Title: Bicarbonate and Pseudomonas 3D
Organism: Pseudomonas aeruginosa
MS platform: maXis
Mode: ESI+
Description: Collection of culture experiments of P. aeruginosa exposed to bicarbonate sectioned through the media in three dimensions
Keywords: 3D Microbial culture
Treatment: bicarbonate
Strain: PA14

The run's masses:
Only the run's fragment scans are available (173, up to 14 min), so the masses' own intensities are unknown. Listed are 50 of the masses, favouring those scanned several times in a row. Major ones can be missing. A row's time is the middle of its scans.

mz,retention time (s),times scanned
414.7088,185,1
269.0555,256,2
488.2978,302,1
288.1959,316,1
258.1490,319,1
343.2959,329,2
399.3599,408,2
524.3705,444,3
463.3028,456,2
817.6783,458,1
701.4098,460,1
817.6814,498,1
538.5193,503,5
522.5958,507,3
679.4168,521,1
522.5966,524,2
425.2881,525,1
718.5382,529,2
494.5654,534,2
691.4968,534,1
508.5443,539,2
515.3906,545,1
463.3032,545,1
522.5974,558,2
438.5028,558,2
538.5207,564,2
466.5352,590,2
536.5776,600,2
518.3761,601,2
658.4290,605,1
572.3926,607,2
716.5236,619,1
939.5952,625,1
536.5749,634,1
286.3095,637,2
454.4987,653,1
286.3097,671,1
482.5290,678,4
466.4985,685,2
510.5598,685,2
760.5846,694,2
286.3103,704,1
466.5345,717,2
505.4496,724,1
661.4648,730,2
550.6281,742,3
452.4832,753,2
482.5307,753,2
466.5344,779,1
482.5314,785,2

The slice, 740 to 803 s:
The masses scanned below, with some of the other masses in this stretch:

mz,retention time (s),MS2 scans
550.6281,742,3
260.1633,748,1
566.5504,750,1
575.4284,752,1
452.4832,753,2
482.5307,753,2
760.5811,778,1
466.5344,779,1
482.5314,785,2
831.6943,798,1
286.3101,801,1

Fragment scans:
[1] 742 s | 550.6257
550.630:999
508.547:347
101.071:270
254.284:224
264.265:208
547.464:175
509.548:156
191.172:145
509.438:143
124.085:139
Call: Ion formula probably C38H80N+. A better scan would help confirm this. Some main peaks are unassigned, so the spectrum may be mixed.

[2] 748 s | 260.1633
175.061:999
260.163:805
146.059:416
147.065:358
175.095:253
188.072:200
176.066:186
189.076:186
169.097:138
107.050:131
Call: Ion formula probably C16H22NO2+. Some main peaks are unassigned, so the spectrum may be mixed.

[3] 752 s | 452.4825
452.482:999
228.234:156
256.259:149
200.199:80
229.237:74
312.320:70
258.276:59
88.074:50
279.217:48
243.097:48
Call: Ion formula probably C30H62NO+.

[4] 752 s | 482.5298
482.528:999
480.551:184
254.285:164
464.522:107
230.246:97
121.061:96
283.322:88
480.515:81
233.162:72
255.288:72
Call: Ion formula C32H68NO+; adduct and structure open. A better scan would help confirm this.

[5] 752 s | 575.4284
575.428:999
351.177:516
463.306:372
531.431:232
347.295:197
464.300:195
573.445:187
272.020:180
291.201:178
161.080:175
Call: Ion formula probably C33H60NaO6+.

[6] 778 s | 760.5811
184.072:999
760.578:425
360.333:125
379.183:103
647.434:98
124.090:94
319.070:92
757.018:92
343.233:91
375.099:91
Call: Likely the lipid PC 34:1 (C42H82NO8P, [M+H]+).
Peak assignments:
184.072 = C5H15NO4P+
760.578 = C42H83NO8P+ (precursor)

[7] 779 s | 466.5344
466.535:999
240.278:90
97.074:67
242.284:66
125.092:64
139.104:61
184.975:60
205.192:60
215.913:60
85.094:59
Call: Ion formula probably C32H68N+.

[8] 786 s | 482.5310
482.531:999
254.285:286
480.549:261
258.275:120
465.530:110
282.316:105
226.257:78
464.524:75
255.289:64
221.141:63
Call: Ion formula probably C32H68NO+. A better scan would help confirm this.

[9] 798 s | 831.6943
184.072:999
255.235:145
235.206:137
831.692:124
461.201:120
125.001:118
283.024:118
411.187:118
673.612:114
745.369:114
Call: Tentatively the lipid SM 42:1;O3 (C47H95N2O7P, [M+H]+).
Peak assignments:
184.072 = C5H15NO4P+
235.206 = C16H27O+
831.692 = C47H96N2O7P+ (precursor)

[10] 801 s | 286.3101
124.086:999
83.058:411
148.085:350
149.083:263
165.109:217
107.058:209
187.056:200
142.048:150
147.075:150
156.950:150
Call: No formula scored well. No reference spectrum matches.

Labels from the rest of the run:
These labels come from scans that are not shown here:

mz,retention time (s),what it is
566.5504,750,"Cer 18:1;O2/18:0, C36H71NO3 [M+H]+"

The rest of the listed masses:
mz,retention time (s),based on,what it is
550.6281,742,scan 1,tentatively C38H80N+ (the spectrum may be mixed)
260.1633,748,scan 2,tentatively C16H22NO2+ (the spectrum may be mixed)
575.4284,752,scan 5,tentatively C33H60NaO6+
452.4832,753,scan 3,tentatively C30H62NO+
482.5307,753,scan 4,probably C32H68NO+
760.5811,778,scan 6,"likely PC 34:1, C42H82NO8P [M+H]+"
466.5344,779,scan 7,tentatively C32H68N+
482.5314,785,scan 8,tentatively C32H68NO+
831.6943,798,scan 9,"tentatively SM 42:1;O3, C47H95N2O7P [M+H]+"
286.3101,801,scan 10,unlabelled